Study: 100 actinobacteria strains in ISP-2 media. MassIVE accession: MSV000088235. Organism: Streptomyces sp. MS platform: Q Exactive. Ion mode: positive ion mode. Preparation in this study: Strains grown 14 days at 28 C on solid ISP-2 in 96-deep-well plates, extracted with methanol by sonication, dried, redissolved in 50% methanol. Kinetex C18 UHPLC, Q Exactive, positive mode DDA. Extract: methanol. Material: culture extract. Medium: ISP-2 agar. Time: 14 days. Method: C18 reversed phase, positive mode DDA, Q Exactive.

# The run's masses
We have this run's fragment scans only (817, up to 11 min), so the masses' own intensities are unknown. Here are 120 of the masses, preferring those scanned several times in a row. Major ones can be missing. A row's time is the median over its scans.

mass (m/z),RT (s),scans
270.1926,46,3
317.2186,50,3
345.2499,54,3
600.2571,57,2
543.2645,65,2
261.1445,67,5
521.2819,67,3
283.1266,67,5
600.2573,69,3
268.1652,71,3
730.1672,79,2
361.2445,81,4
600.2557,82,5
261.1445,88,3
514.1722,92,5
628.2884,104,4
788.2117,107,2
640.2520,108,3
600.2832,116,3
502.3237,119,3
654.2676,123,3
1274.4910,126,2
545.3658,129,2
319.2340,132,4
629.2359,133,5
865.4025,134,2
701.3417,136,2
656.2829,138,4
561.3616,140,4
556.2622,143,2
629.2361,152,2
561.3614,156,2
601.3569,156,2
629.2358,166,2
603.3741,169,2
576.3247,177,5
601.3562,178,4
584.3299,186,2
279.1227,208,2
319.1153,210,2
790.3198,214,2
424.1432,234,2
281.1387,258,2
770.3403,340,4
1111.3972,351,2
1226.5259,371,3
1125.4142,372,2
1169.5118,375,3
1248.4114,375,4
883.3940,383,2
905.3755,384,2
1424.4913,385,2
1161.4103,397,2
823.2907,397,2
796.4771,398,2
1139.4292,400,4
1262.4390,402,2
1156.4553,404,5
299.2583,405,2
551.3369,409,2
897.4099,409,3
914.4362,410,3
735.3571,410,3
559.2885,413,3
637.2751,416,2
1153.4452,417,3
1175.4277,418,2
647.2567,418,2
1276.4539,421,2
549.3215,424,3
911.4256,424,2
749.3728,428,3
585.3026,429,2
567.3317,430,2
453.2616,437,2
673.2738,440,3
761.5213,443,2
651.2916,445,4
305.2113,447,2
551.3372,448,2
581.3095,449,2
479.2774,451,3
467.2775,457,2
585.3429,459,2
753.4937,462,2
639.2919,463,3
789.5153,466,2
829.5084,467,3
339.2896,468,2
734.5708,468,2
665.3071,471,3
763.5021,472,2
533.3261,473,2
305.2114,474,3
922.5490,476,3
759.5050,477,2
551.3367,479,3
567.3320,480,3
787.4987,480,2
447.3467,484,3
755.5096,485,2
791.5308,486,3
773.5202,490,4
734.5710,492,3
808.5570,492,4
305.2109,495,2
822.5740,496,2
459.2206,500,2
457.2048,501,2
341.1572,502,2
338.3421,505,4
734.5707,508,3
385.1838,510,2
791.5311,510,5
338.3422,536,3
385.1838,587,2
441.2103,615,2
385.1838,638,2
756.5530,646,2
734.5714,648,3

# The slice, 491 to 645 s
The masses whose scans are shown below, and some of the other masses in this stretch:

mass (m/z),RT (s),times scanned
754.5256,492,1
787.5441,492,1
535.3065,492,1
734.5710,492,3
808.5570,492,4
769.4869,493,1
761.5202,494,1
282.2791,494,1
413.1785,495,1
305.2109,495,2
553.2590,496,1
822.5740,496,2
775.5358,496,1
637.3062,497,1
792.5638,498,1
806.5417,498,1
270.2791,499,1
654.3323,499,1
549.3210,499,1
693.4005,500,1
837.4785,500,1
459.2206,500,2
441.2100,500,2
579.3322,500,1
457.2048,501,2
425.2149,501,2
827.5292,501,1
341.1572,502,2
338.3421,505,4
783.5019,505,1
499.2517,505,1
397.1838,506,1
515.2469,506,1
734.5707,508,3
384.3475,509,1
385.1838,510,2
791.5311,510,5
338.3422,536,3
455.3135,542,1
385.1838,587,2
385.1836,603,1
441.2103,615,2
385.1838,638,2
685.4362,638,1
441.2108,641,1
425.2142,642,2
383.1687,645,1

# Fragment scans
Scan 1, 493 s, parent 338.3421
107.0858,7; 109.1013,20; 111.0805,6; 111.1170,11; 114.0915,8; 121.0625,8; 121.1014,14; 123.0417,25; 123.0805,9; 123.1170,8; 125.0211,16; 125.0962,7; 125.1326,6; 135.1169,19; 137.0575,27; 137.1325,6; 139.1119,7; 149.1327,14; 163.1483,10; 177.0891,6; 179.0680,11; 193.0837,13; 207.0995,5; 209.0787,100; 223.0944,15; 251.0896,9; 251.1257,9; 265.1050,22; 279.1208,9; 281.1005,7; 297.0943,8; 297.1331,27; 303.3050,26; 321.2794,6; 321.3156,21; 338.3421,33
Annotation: Tentative composition C22H44NO+. Some main peaks are unassigned, so the spectrum may be mixed.

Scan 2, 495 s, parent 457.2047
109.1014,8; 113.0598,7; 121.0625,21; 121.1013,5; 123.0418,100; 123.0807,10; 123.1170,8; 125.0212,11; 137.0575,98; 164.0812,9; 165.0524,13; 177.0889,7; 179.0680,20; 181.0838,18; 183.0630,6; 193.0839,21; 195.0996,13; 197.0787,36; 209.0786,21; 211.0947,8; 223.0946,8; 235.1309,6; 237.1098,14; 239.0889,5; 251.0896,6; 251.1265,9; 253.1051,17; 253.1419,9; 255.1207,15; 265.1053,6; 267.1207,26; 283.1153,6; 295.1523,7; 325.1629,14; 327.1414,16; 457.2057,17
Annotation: Ion C20H34NaO10+, likely [M+Na]+ of C20H34O10; structure open. Confidence 0.84.
Assigned peaks: 457.2057: precursor; 327.1414: C14H24NaO7+; 325.1629: C15H26NaO6+; 295.1523: C14H24NaO5+; 283.1153: C12H20NaO6+; 267.1207: C12H20NaO5+; 265.1053: C12H18NaO5+; 255.1207: C11H20NaO5+; 253.1419: C12H22NaO4+; 253.1051: C11H18NaO5+; 251.1265: C12H20NaO4+; 251.0896: C11H16NaO5+; 239.0889: C10H16NaO5+; 237.1098: C11H18NaO4+; 235.1309: C12H20NaO3+; 223.0946: C10H16NaO4+; 211.0947: C9H16NaO4+; 209.0786: C9H14NaO4+; 197.0787: C8H14NaO4+; 195.0996: C9H16NaO3+; 193.0839: C9H14NaO3+; 183.0630: C7H12NaO4+; 181.0838: C8H14NaO3+; 179.0680: C8H12NaO3+; 177.0889: C9H14NaO2+; 165.0524: C7H10NaO3+; 137.0575: C6H10NaO2+; 125.0212: C4H6NaO3+; 123.1170: C9H15+; 123.0418: C5H8NaO2+; 121.1013: C9H13+; 121.0625: C6H10NaO+; 113.0598: C6H9O2+; 109.1014: C8H13+

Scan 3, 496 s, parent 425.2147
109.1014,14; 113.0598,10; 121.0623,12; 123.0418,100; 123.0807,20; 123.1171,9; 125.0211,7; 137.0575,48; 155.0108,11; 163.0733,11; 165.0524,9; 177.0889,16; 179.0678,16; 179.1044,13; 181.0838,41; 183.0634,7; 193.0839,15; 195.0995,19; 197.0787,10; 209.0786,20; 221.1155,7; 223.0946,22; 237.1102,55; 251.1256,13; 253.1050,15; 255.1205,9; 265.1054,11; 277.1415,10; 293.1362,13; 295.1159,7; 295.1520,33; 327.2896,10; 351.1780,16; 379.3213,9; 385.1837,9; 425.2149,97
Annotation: Ion C20H34NaO8+, likely [M+Na]+ of C20H34O8; structure open. Confidence 0.90.
Assigned peaks: 425.2149: precursor; 385.1837: C17H30NaO8+ (loss of C3H4); 351.1780: C17H28NaO6+ (loss of C3H6O2); 295.1520: C14H24NaO5+; 295.1159: C13H20NaO6+; 293.1362: C14H22NaO5+; 277.1415: C14H22NaO4+; 265.1054: C12H18NaO5+; 255.1205: C11H20NaO5+; 253.1050: C11H18NaO5+; 251.1256: C12H20NaO4+; 237.1102: C11H18NaO4+; 223.0946: C10H16NaO4+; 221.1155: C11H18NaO3+; 209.0786: C9H14NaO4+; 197.0787: C8H14NaO4+; 195.0995: C9H16NaO3+; 193.0839: C9H14NaO3+; 183.0634: C7H12NaO4+; 181.0838: C8H14NaO3+; 179.1044: C9H16NaO2+; 179.0678: C8H12NaO3+; 177.0889: C9H14NaO2+; 165.0524: C7H10NaO3+; 163.0733: C8H12NaO2+; 137.0575: C6H10NaO2+; 125.0211: C4H6NaO3+; 123.1171: C9H15+; 123.0418: C5H8NaO2+; 121.0623: C6H10NaO+; 113.0598: C6H9O2+; 109.1014: C8H13+

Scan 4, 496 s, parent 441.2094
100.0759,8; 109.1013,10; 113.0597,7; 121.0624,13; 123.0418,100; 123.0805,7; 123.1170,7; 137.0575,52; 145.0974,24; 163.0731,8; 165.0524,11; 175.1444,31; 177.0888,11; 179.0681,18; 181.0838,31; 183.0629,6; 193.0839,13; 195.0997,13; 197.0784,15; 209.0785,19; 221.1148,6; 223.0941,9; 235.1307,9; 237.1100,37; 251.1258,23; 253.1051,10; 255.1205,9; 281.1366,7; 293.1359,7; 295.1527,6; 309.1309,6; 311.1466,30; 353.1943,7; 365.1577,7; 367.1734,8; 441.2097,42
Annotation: Ion C20H34NaO9+, likely [M+Na]+ of C20H34O9; structure open. Confidence 0.84.
Assigned peaks: 441.2097: precursor; 367.1734: C17H28NaO7+ (loss of C3H6O2); 365.1577: C17H26NaO7+ (loss of C3H8O2); 353.1943: C17H30NaO6+ (loss of C3H4O3); 311.1466: C14H24NaO6+; 309.1309: C14H22NaO6+; 295.1527: C14H24NaO5+; 293.1359: C14H22NaO5+; 281.1366: C13H22NaO5+; 255.1205: C11H20NaO5+; 253.1051: C11H18NaO5+; 251.1258: C12H20NaO4+; 237.1100: C11H18NaO4+; 235.1307: C12H20NaO3+; 223.0941: C10H16NaO4+; 221.1148: C11H18NaO3+; 209.0785: C9H14NaO4+; 197.0784: C8H14NaO4+; 195.0997: C9H16NaO3+; 193.0839: C9H14NaO3+; 183.0629: C7H12NaO4+; 181.0838: C8H14NaO3+; 179.0681: C8H12NaO3+; 177.0888: C9H14NaO2+; 165.0524: C7H10NaO3+; 163.0731: C8H12NaO2+; 137.0575: C6H10NaO2+; 123.1170: C9H15+; 123.0418: C5H8NaO2+; 121.0624: C6H10NaO+; 113.0597: C6H9O2+; 109.1013: C8H13+

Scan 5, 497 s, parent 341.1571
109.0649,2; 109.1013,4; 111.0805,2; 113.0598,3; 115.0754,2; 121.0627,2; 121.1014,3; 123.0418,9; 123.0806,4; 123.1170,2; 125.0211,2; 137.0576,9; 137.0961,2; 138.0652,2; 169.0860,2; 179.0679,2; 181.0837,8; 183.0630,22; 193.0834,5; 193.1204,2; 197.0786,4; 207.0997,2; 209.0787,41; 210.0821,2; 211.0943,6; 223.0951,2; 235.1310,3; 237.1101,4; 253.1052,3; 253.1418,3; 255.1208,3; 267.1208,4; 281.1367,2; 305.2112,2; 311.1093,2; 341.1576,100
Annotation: Ion C15H26NaO7+, likely [M+Na]+ of C15H26O7; structure open. Confidence 0.73.
Assigned peaks: 341.1576: precursor; 311.1093: C13H20NaO7+ (loss of C2H6); 281.1367: C13H22NaO5+ (loss of C2H4O2); 267.1208: C12H20NaO5+ (loss of C3H6O2); 255.1208: C11H20NaO5+ (loss of C4H6O2); 253.1418: C12H22NaO4+ (loss of C3H4O3); 253.1052: C11H18NaO5+ (loss of C4H8O2); 237.1101: C11H18NaO4+; 235.1310: C12H20NaO3+; 223.0951: C10H16NaO4+; 211.0943: C9H16NaO4+; 209.0787: C9H14NaO4+; 207.0997: C10H16NaO3+; 197.0786: C8H14NaO4+; 193.1204: C10H18NaO2+; 193.0834: C9H14NaO3+; 183.0630: C7H12NaO4+; 181.0837: C8H14NaO3+; 179.0679: C8H12NaO3+; 169.0860: C9H13O3+; 137.0961: C9H13O+; 137.0576: C6H10NaO2+; 125.0211: C4H6NaO3+; 123.1170: C9H15+; 123.0418: C5H8NaO2+; 121.1014: C9H13+; 121.0627: C6H10NaO+; 115.0754: C6H11O2+; 113.0598: C6H9O2+; 109.1013: C8H13+; 109.0649: C7H9O+

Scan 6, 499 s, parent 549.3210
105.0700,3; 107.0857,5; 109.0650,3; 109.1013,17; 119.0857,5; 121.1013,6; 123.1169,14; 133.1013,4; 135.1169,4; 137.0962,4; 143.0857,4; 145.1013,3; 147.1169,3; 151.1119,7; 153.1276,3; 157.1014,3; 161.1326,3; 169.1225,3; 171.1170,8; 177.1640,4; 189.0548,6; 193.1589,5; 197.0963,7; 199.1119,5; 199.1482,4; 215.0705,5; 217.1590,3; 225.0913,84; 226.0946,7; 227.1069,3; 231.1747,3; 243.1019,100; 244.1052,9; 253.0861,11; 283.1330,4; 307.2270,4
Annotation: Ion C34H45O6+, likely [M+H]+ of C34H44O6; structure open. Confidence 0.80.
Assigned peaks: 253.0861: C16H13O3+; 243.1019: C15H15O3+; 225.0913: C15H13O2+; 215.0705: C13H11O3+; 199.1119: C14H15O+; 197.0963: C14H13O+; 193.1589: C13H21O+; 189.0548: C11H9O3+; 171.1170: C13H15+; 151.1119: C10H15O+; 123.1169: C9H15+; 121.1013: C9H13+; 119.0857: C9H11+; 109.1013: C8H13+; 107.0857: C8H11+

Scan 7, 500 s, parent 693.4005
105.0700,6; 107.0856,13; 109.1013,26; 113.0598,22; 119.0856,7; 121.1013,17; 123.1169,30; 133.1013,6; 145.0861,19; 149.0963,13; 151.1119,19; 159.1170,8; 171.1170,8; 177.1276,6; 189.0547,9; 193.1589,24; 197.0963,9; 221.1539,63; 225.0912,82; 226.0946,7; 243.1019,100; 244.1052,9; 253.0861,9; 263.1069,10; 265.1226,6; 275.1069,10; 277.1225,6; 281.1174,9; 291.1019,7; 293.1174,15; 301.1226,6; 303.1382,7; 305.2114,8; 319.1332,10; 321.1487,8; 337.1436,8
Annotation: Ranked ion formulas (unconfirmed): C41H57O9+, score 0.74. If right, neutral C41H56O9, [M+H]+. If C41H57O9+: fragments: 337.1436 C21H21O4+, 321.1487 C21H21O3+, 319.1332 C21H19O3+, 305.2114 C19H29O3+, 303.1382 C21H19O2+, 301.1226 C21H17O2+, 293.1174 C19H17O3+, 291.1019 C19H15O3+, 281.1174 C18H17O3+, 277.1225 C19H17O2+, 275.1069 C19H15O2+, 265.1226 C18H17O2+, 263.1069 C18H15O2+, 253.0861 C16H13O3+, 243.1019 C15H15O3+, 225.0912 C15H13O2+, 221.1539 C14H21O2+, 197.0963 C14H13O+, 193.1589 C13H21O+, 189.0547 C11H9O3+, 177.1276 C12H17O+, 171.1170 C13H15+, 159.1170 C12H15+, 151.1119 C10H15O+, 149.0963 C10H13O+, 145.0861 C7H13O3+, 133.1013 C10H13+, 123.1169 C9H15+, 121.1013 C9H13+, 119.0856 C9H11+, 113.0598 C6H9O2+, 109.1013 C8H13+, 107.0856 C8H11+, 105.0700 C8H9+. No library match.

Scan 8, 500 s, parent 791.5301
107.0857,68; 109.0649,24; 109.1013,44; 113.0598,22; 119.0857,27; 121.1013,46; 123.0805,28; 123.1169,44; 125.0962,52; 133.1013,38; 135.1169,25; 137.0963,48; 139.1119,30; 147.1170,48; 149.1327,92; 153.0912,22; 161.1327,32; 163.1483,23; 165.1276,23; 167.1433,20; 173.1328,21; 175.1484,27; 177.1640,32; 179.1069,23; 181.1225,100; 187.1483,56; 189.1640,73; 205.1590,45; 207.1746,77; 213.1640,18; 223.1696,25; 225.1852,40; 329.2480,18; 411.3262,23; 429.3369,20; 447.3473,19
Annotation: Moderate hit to oligomycin A, C1(=O)C(C)C(O)C(C)C=CC(=O)OC2C(C)C(CCC(CC)C=CC=CCC(C)C(O)C(C)(O)C(=O)C(C)C(O)C1C)OC1(CCC(C)C(CC(C)O)O1)C2C; C45H74O11 as [M+H]+. The formula is firmer than the structure.
Assigned peaks: 447.3473: C28H47O4+; 429.3369: C28H45O3+; 411.3262: C28H43O2+; 329.2480: C22H33O2+; 225.1852: C14H25O2+; 223.1696: C14H23O2+; 207.1746: C14H23O+; 205.1590: C14H21O+; 189.1640: C14H21+; 187.1483: C14H19+; 181.1225: C11H17O2+; 179.1069: C11H15O2+; 177.1640: C13H21+; 175.1484: C13H19+; 167.1433: C11H19O+; 165.1276: C11H17O+; 163.1483: C12H19+; 161.1327: C12H17+; 153.0912: C9H13O2+; 149.1327: C11H17+; 147.1170: C11H15+; 139.1119: C9H15O+; 137.0963: C9H13O+; 135.1169: C10H15+; 133.1013: C10H13+; 125.0962: C8H13O+; 123.1169: C9H15+; 121.1013: C9H13+; 113.0598: C6H9O2+; 109.1013: C8H13+; 109.0649: C7H9O+; 107.0857: C8H11+

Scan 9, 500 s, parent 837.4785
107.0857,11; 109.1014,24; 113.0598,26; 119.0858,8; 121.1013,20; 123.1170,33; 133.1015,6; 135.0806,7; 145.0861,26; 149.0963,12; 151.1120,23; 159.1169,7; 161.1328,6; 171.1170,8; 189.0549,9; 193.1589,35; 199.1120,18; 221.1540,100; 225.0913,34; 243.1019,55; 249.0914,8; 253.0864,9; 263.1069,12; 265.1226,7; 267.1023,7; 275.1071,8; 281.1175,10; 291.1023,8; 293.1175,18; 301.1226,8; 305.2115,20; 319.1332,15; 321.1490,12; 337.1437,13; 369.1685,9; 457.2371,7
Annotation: Low-mass fragments fit 171.1170 C13H15+, 161.1328 C12H17+, 159.1169 C12H15+, 151.1120 C10H15O+, 149.0963 C10H13O+, 145.0861 C7H13O3+, 135.0806 C9H11O+, 133.1015 C10H13+, 123.1170 C9H15+, 121.1013 C9H13+, 119.0858 C9H11+, 113.0598 C6H9O2+, 109.1014 C8H13+, 107.0857 C8H11+. Formula: undetermined. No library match.

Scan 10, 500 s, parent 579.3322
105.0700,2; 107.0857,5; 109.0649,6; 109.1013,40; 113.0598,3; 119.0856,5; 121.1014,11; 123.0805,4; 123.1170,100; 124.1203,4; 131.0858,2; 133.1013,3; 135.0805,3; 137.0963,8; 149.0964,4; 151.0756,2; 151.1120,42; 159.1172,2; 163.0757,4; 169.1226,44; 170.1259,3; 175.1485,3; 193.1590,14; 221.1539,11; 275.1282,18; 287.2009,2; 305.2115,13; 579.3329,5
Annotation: Ranked ion formulas (unconfirmed): C35H47O7+, score 0.86. If right, neutral C35H46O7, [M+H]+. If C35H47O7+: assigned product ions: 305.2115 C19H29O3+, 275.1282 C16H19O4+, 221.1539 C14H21O2+, 193.1590 C13H21O+, 169.1226 C10H17O2+, 151.1120 C10H15O+, 149.0964 C10H13O+, 137.0963 C9H13O+, 123.1170 C9H15+, 121.1014 C9H13+, 119.0856 C9H11+, 109.1013 C8H13+, 109.0649 C7H9O+, 107.0857 C8H11+. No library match.

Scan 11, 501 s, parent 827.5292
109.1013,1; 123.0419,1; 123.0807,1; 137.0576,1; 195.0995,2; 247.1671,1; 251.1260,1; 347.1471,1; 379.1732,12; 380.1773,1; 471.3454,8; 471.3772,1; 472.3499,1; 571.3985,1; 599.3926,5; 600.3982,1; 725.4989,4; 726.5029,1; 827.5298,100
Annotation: Ion C46H76NaO11+, likely [M+Na]+ of C46H76O11; structure open. This ion alone may not settle the call. Confidence 0.70.
Assigned peaks: 827.5298: precursor; 471.3454: C28H48NaO4+; 379.1732: C18H28NaO7+; 347.1471: C17H24NaO6+; 251.1260: C12H20NaO4+; 247.1671: C14H24NaO2+; 195.0995: C9H16NaO3+; 137.0576: C6H10NaO2+; 123.0419: C5H8NaO2+; 109.1013: C8H13+

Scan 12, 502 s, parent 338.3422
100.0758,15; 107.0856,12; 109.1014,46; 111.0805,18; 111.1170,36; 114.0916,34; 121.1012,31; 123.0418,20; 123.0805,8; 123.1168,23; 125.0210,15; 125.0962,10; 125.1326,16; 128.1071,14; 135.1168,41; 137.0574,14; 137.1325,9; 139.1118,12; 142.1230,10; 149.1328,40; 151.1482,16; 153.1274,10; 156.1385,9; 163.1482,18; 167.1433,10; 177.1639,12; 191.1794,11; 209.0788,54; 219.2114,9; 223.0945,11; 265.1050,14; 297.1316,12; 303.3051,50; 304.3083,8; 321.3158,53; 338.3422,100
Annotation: A weak lead: FA 22:1 amide, C22H43NO, [M+H]+. Confidence 0.59.
Assigned peaks: 338.3422: precursor; 321.3158: C22H41O+ (loss of NH3); 303.3051: C22H39+ (loss of H2O + NH3); 177.1639: C13H21+; 167.1433: C11H19O+; 163.1482: C12H19+; 156.1385: C9H18NO+; 153.1274: C10H17O+; 151.1482: C11H19+; 149.1328: C11H17+; 142.1230: C8H16NO+; 139.1118: C9H15O+; 137.1325: C10H17+; 135.1168: C10H15+; 128.1071: C7H14NO+; 125.1326: C9H17+; 125.0962: C8H13O+; 123.1168: C9H15+; 121.1012: C9H13+; 114.0916: C6H12NO+; 111.1170: C8H15+; 111.0805: C7H11O+; 109.1014: C8H13+; 107.0856: C8H11+; 100.0758: C5H10NO+

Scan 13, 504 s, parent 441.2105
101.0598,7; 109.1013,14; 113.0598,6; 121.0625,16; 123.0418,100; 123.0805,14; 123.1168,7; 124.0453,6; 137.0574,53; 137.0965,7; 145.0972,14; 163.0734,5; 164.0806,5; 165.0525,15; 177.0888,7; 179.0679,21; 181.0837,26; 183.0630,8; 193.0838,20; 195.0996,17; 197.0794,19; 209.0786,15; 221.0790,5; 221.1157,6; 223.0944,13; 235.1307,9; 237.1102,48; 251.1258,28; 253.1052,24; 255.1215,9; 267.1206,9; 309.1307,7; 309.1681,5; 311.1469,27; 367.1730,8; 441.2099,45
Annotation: Ion C20H34NaO9+, likely [M+Na]+ of C20H34O9; structure open. Confidence 0.85.
Assigned peaks: 441.2099: precursor; 367.1730: C17H28NaO7+ (loss of C3H6O2); 311.1469: C14H24NaO6+; 309.1681: C15H26NaO5+; 309.1307: C14H22NaO6+; 267.1206: C12H20NaO5+; 255.1215: C11H20NaO5+; 253.1052: C11H18NaO5+; 251.1258: C12H20NaO4+; 237.1102: C11H18NaO4+; 235.1307: C12H20NaO3+; 223.0944: C10H16NaO4+; 221.1157: C11H18NaO3+; 221.0790: C10H14NaO4+; 209.0786: C9H14NaO4+; 197.0794: C8H14NaO4+; 195.0996: C9H16NaO3+; 193.0838: C9H14NaO3+; 183.0630: C7H12NaO4+; 181.0837: C8H14NaO3+; 179.0679: C8H12NaO3+; 177.0888: C9H14NaO2+; 165.0525: C7H10NaO3+; 163.0734: C8H12NaO2+; 137.0965: C9H13O+; 137.0574: C6H10NaO2+; 123.1168: C9H15+; 123.0418: C5H8NaO2+; 121.0625: C6H10NaO+; 113.0598: C6H9O2+; 109.1013: C8H13+; 101.0598: C5H9O2+

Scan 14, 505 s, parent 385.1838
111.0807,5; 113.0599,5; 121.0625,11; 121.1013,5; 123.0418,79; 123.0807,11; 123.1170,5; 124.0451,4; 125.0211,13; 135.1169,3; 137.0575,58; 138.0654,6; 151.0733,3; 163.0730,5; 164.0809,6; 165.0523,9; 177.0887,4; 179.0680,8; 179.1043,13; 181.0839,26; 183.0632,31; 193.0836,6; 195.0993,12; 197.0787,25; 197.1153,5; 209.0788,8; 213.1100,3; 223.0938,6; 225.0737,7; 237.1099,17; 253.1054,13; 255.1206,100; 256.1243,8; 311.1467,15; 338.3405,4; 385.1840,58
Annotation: Tentative composition C17H30NaO8+. Confidence 0.60.
Assigned peaks: 385.1840: precursor; 311.1467: C14H24NaO6+ (loss of C3H6O2); 255.1206: C11H20NaO5+; 253.1054: C11H18NaO5+; 237.1099: C11H18NaO4+; 225.0737: C9H14NaO5+; 223.0938: C10H16NaO4+; 209.0788: C9H14NaO4+; 197.1153: C9H18NaO3+; 197.0787: C8H14NaO4+; 195.0993: C9H16NaO3+; 193.0836: C9H14NaO3+; 183.0632: C7H12NaO4+; 181.0839: C8H14NaO3+; 179.1043: C9H16NaO2+; 179.0680: C8H12NaO3+; 165.0523: C7H10NaO3+; 163.0730: C8H12NaO2+; 137.0575: C6H10NaO2+; 125.0211: C4H6NaO3+; 123.1170: C9H15+; 123.0418: C5H8NaO2+; 121.1013: C9H13+; 121.0625: C6H10NaO+; 113.0599: C6H9O2+; 111.0807: C7H11O+

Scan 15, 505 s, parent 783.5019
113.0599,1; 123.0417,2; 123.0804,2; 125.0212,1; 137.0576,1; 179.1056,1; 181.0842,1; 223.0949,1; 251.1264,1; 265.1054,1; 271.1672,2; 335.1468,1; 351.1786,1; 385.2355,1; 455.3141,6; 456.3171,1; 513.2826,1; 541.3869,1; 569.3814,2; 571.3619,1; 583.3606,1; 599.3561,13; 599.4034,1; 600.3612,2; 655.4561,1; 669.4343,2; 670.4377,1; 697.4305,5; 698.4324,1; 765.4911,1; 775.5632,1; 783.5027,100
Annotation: Ion C44H72NaO10+, likely [M+Na]+ of C44H72O10; structure open. Confidence 0.94. Class: Macrolides and analogues.
Assigned peaks: 783.5027: precursor; 765.4911: C44H70NaO9+ (loss of H2O); 583.3606: C33H52NaO7+; 569.3814: C33H54NaO6+; 541.3869: C32H54NaO5+; 513.2826: C28H42NaO7+; 455.3141: C27H44NaO4+; 385.2355: C22H34NaO4+; 351.1786: C17H28NaO6+; 335.1468: C16H24NaO6+; 271.1672: C16H24NaO2+; 265.1054: C12H18NaO5+; 251.1264: C12H20NaO4+; 223.0949: C10H16NaO4+; 181.0842: C8H14NaO3+; 137.0576: C6H10NaO2+; 123.0417: C5H8NaO2+; 113.0599: C6H9O2+
Chance of each structure for C44H72O10 [M+Na]+: Rutamycin B, CCC1C=CC=CCC(C)C(O)C(C)C(=O)C(C)C(O)C(C)C(=O)C(C)C(O)C(C)C=CC(=O)OC2CC3(CCC(C)C(CC(C)O)O3)OC(CC1)C2C, p=0.42; CCC1C=CC=CCC(C)C(O)C(C)(O)C(=O)C(C)C(O)C(C)C(=O)C(C)CC(C)C=CC(=O)OC2CC3(CCC(C)C(CC(C)O)O3)OC(CC1)C2C (in silico), p=0.03; none of these, p=0.55

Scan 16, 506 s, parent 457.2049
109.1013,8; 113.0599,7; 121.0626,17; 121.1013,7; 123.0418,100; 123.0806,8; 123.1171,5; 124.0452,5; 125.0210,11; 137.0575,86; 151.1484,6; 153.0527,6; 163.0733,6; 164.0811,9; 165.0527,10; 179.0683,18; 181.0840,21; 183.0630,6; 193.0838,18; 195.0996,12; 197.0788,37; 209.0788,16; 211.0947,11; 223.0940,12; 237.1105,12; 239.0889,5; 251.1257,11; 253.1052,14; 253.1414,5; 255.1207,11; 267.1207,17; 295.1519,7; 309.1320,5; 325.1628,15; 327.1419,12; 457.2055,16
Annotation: Ion C20H34NaO10+, likely [M+Na]+ of C20H34O10; structure open. Confidence 0.85.
Assigned peaks: 457.2055: precursor; 327.1419: C14H24NaO7+; 325.1628: C15H26NaO6+; 309.1320: C14H22NaO6+; 295.1519: C14H24NaO5+; 267.1207: C12H20NaO5+; 255.1207: C11H20NaO5+; 253.1414: C12H22NaO4+; 253.1052: C11H18NaO5+; 251.1257: C12H20NaO4+; 239.0889: C10H16NaO5+; 237.1105: C11H18NaO4+; 223.0940: C10H16NaO4+; 211.0947: C9H16NaO4+; 209.0788: C9H14NaO4+; 197.0788: C8H14NaO4+; 195.0996: C9H16NaO3+; 193.0838: C9H14NaO3+; 183.0630: C7H12NaO4+; 181.0840: C8H14NaO3+; 179.0683: C8H12NaO3+; 165.0527: C7H10NaO3+; 163.0733: C8H12NaO2+; 153.0527: C6H10NaO3+; 151.1484: C11H19+; 137.0575: C6H10NaO2+; 125.0210: C4H6NaO3+; 123.1171: C9H15+; 123.0418: C5H8NaO2+; 121.1013: C9H13+; 121.0626: C6H10NaO+; 113.0599: C6H9O2+; 109.1013: C8H13+

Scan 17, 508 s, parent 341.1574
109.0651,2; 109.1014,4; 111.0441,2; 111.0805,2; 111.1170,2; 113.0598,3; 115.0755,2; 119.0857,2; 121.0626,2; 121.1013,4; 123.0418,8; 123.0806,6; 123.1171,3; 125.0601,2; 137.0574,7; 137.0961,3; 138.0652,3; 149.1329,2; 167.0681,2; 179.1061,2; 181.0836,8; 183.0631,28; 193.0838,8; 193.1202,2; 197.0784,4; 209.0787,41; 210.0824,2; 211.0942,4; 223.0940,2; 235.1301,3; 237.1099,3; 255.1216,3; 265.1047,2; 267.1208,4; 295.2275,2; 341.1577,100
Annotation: Ion C15H26NaO7+, likely [M+Na]+ of C15H26O7; structure open. A better scan would help confirm this. Confidence 0.71.
Assigned peaks: 341.1577: precursor; 267.1208: C12H20NaO5+ (loss of C3H6O2); 255.1216: C11H20NaO5+ (loss of C4H6O2); 237.1099: C11H18NaO4+; 235.1301: C12H20NaO3+; 223.0940: C10H16NaO4+; 211.0942: C9H16NaO4+; 209.0787: C9H14NaO4+; 197.0784: C8H14NaO4+; 193.0838: C9H14NaO3+; 183.0631: C7H12NaO4+; 181.0836: C8H14NaO3+; 179.1061: C11H15O2+; 167.0681: C7H12NaO3+; 149.1329: C11H17+; 137.0961: C9H13O+; 137.0574: C6H10NaO2+; 125.0601: C7H9O2+; 123.1171: C9H15+; 123.0418: C5H8NaO2+; 121.1013: C9H13+; 121.0626: C6H10NaO+; 119.0857: C9H11+; 115.0755: C6H11O2+; 113.0598: C6H9O2+; 111.0805: C7H11O+; 111.0441: C6H7O2+; 109.1014: C8H13+; 109.0651: C7H9O+

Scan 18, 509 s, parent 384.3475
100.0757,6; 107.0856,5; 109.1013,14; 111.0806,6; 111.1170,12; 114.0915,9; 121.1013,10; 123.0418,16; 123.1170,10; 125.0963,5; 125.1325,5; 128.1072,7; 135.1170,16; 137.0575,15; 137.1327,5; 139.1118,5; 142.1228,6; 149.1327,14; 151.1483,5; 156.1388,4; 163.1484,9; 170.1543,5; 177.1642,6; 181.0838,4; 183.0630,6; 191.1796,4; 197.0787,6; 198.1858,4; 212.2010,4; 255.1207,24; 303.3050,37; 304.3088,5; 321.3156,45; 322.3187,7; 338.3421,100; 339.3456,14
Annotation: Ion C23H46NO3+, likely [M+H]+ of C23H45NO3; structure open. Confidence 0.98.
Assigned peaks: 338.3421: C22H44NO+ (loss of CH2O2); 321.3156: C22H41O+ (loss of CH5NO2); 303.3050: C22H39+; 212.2010: C13H26NO+; 198.1858: C12H24NO+; 177.1642: C13H21+; 170.1543: C10H20NO+; 163.1484: C12H19+; 156.1388: C9H18NO+; 151.1483: C11H19+; 149.1327: C11H17+; 142.1228: C8H16NO+; 139.1118: C9H15O+; 137.1327: C10H17+; 135.1170: C10H15+; 128.1072: C7H14NO+; 125.1325: C9H17+; 125.0963: C8H13O+; 123.1170: C9H15+; 121.1013: C9H13+; 114.0915: C6H12NO+; 111.1170: C8H15+; 111.0806: C7H11O+; 109.1013: C8H13+; 107.0856: C8H11+; 100.0757: C5H10NO+

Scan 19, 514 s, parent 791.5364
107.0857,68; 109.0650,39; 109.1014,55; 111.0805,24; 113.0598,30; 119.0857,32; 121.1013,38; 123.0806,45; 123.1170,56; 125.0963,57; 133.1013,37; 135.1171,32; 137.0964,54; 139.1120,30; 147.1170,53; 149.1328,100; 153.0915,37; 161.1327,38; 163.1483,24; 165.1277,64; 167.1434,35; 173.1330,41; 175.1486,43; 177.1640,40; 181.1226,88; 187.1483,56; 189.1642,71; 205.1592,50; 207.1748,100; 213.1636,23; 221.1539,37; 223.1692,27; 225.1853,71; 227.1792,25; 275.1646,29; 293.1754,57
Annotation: Low-mass fragments fit 173.1330 C13H17+, 167.1434 C11H19O+, 165.1277 C11H17O+, 163.1483 C12H19+, 161.1327 C12H17+, 153.0915 C9H13O2+, 149.1328 C11H17+, 147.1170 C11H15+, 139.1120 C9H15O+, 137.0964 C9H13O+, 135.1171 C10H15+, 133.1013 C10H13+, 125.0963 C8H13O+, 123.1170 C9H15+, 121.1013 C9H13+, 119.0857 C9H11+, 113.0598 C6H9O2+, 111.0805 C7H11O+, 109.1014 C8H13+, 109.0650 C7H9O+, 107.0857 C8H11+. Formula: undetermined. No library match.

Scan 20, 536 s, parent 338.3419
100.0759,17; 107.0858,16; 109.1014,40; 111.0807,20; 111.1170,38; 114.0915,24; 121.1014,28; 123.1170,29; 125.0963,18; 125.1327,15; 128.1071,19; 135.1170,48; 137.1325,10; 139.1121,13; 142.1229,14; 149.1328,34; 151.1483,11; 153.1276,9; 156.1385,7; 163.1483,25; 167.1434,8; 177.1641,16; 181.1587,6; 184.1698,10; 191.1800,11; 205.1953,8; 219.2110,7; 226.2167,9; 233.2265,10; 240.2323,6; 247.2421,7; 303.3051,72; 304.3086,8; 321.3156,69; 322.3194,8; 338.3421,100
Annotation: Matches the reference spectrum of FA 22:1 amide: C22H43NO, ion [M+H]+. Class: fatty acid amide.
Assigned peaks: 338.3421: precursor; 321.3156: C22H41O+ (loss of NH3); 303.3051: C22H39+ (loss of H2O + NH3); 240.2323: C15H30NO+ (loss of C7H14); 226.2167: C14H28NO+; 184.1698: C11H22NO+; 181.1587: C12H21O+; 177.1641: C13H21+; 167.1434: C11H19O+; 163.1483: C12H19+; 156.1385: C9H18NO+; 153.1276: C10H17O+; 151.1483: C11H19+; 149.1328: C11H17+; 142.1229: C8H16NO+; 139.1121: C9H15O+; 137.1325: C10H17+; 135.1170: C10H15+; 128.1071: C7H14NO+; 125.1327: C9H17+; 123.1170: C9H15+; 121.1014: C9H13+; 114.0915: C6H12NO+; 111.1170: C8H15+; 109.1014: C8H13+

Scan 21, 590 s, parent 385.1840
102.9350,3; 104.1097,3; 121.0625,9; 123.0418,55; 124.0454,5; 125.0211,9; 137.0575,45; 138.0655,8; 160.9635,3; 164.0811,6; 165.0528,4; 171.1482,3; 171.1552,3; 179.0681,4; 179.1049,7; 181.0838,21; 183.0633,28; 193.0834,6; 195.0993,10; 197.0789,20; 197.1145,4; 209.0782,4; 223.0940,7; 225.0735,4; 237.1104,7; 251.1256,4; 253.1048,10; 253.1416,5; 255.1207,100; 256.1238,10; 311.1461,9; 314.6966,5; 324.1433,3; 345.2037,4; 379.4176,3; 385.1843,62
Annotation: Tentative composition C17H30NaO8+. Confidence 0.60.
Assigned peaks: 385.1843: precursor; 311.1461: C14H24NaO6+ (loss of C3H6O2); 255.1207: C11H20NaO5+; 253.1416: C12H22NaO4+; 253.1048: C11H18NaO5+; 237.1104: C11H18NaO4+; 225.0735: C9H14NaO5+; 223.0940: C10H16NaO4+; 209.0782: C9H14NaO4+; 197.0789: C8H14NaO4+; 195.0993: C9H16NaO3+; 193.0834: C9H14NaO3+; 183.0633: C7H12NaO4+; 181.0838: C8H14NaO3+; 179.1049: C9H16NaO2+; 179.0681: C8H12NaO3+; 165.0528: C7H10NaO3+; 137.0575: C6H10NaO2+; 125.0211: C4H6NaO3+; 123.0418: C5H8NaO2+; 121.0625: C6H10NaO+

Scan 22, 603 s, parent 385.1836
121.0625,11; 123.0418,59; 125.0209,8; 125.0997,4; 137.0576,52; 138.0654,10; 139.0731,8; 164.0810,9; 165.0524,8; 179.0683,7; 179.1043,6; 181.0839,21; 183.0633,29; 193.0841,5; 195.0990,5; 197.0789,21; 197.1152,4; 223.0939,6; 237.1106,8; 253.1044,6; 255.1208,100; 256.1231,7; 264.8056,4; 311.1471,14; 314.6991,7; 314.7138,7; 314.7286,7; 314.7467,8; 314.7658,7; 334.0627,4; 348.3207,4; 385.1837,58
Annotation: Tentative composition C17H30NaO8+. Confidence 0.60.
Assigned peaks: 385.1837: precursor; 311.1471: C14H24NaO6+ (loss of C3H6O2); 255.1208: C11H20NaO5+; 253.1044: C11H18NaO5+; 237.1106: C11H18NaO4+; 223.0939: C10H16NaO4+; 197.1152: C9H18NaO3+; 197.0789: C8H14NaO4+; 195.0990: C9H16NaO3+; 193.0841: C9H14NaO3+; 183.0633: C7H12NaO4+; 181.0839: C8H14NaO3+; 179.1043: C9H16NaO2+; 179.0683: C8H12NaO3+; 165.0524: C7H10NaO3+; 139.0731: C6H12NaO2+; 137.0576: C6H10NaO2+; 125.0209: C4H6NaO3+; 123.0418: C5H8NaO2+; 121.0625: C6H10NaO+

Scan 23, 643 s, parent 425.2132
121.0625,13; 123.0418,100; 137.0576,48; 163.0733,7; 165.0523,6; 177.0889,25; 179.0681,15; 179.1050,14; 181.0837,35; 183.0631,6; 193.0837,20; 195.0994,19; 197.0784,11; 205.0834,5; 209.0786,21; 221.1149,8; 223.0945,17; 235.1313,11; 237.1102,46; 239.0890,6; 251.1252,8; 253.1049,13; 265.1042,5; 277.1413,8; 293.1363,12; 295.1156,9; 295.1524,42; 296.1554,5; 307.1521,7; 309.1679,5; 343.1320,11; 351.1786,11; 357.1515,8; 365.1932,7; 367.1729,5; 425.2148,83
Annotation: Ion C20H34NaO8+, likely [M+Na]+ of C20H34O8; structure open. Confidence 0.92.
Assigned peaks: 425.2148: precursor; 367.1729: C17H28NaO7+ (loss of C3H6O); 365.1932: C18H30NaO6+ (loss of C2H4O2); 357.1515: C15H26NaO8+ (loss of C5H8); 351.1786: C17H28NaO6+ (loss of C3H6O2); 309.1679: C15H26NaO5+; 307.1521: C15H24NaO5+; 295.1524: C14H24NaO5+; 295.1156: C13H20NaO6+; 293.1363: C14H22NaO5+; 277.1413: C14H22NaO4+; 265.1042: C12H18NaO5+; 253.1049: C11H18NaO5+; 251.1252: C12H20NaO4+; 239.0890: C10H16NaO5+; 237.1102: C11H18NaO4+; 235.1313: C12H20NaO3+; 223.0945: C10H16NaO4+; 221.1149: C11H18NaO3+; 209.0786: C9H14NaO4+; 205.0834: C10H14NaO3+; 197.0784: C8H14NaO4+; 195.0994: C9H16NaO3+; 193.0837: C9H14NaO3+; 183.0631: C7H12NaO4+; 181.0837: C8H14NaO3+; 179.1050: C9H16NaO2+; 179.0681: C8H12NaO3+; 177.0889: C9H14NaO2+; 165.0523: C7H10NaO3+; 163.0733: C8H12NaO2+; 137.0576: C6H10NaO2+; 123.0418: C5H8NaO2+; 121.0625: C6H10NaO+

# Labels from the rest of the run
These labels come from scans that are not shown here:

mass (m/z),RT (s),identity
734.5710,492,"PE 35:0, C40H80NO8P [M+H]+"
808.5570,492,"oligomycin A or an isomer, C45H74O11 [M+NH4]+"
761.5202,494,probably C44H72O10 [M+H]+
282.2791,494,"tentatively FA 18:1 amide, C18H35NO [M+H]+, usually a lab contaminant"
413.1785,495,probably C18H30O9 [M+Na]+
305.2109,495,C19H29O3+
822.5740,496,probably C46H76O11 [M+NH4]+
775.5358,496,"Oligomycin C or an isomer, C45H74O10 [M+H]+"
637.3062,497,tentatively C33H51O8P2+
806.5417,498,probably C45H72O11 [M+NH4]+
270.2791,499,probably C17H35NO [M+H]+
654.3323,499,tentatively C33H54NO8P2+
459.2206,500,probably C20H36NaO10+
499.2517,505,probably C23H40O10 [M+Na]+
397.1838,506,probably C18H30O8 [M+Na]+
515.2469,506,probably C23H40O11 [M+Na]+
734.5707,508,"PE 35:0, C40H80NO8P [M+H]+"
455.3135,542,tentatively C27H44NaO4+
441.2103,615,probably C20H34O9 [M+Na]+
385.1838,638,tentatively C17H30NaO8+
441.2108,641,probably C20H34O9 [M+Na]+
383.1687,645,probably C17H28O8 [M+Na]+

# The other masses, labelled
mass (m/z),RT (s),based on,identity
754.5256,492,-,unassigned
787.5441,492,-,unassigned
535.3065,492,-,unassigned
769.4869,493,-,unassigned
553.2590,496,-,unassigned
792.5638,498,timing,probably [M+NH4]+ of the molecule that gives 775.5358 (Oligomycin C or an isomer)
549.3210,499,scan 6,probably C34H44O6 [M+H]+
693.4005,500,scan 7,unassigned
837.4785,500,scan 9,unassigned
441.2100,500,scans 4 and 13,probably C20H34O9 [M+Na]+
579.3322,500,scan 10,unassigned
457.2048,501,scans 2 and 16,probably C20H34O10 [M+Na]+
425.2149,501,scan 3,probably C20H34O8 [M+Na]+
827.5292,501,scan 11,probably C46H76O11 [M+Na]+
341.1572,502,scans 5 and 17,probably C15H26O7 [M+Na]+
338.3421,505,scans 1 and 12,"tentatively FA 22:1 amide, C22H43NO [M+H]+, usually a lab contaminant"
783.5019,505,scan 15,probably C44H72O10 [M+Na]+
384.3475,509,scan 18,probably C23H45NO3 [M+H]+
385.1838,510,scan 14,tentatively C17H30NaO8+
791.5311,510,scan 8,"tentatively oligomycin A or an isomer, C45H74O11 [M+H]+"
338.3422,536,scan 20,"putatively FA 22:1 amide, C22H43NO [M+H]+, usually a lab contaminant"
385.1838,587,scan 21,tentatively C17H30NaO8+
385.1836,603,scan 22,tentatively C17H30NaO8+
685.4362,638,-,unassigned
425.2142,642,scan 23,probably C20H34O8 [M+Na]+

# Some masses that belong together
- At 496 s, 2 masses probably come from one molecule, Oligomycin C or an isomer (C45H74O10): 775.5358 [M+H]+ and 792.5638 [M+NH4]+.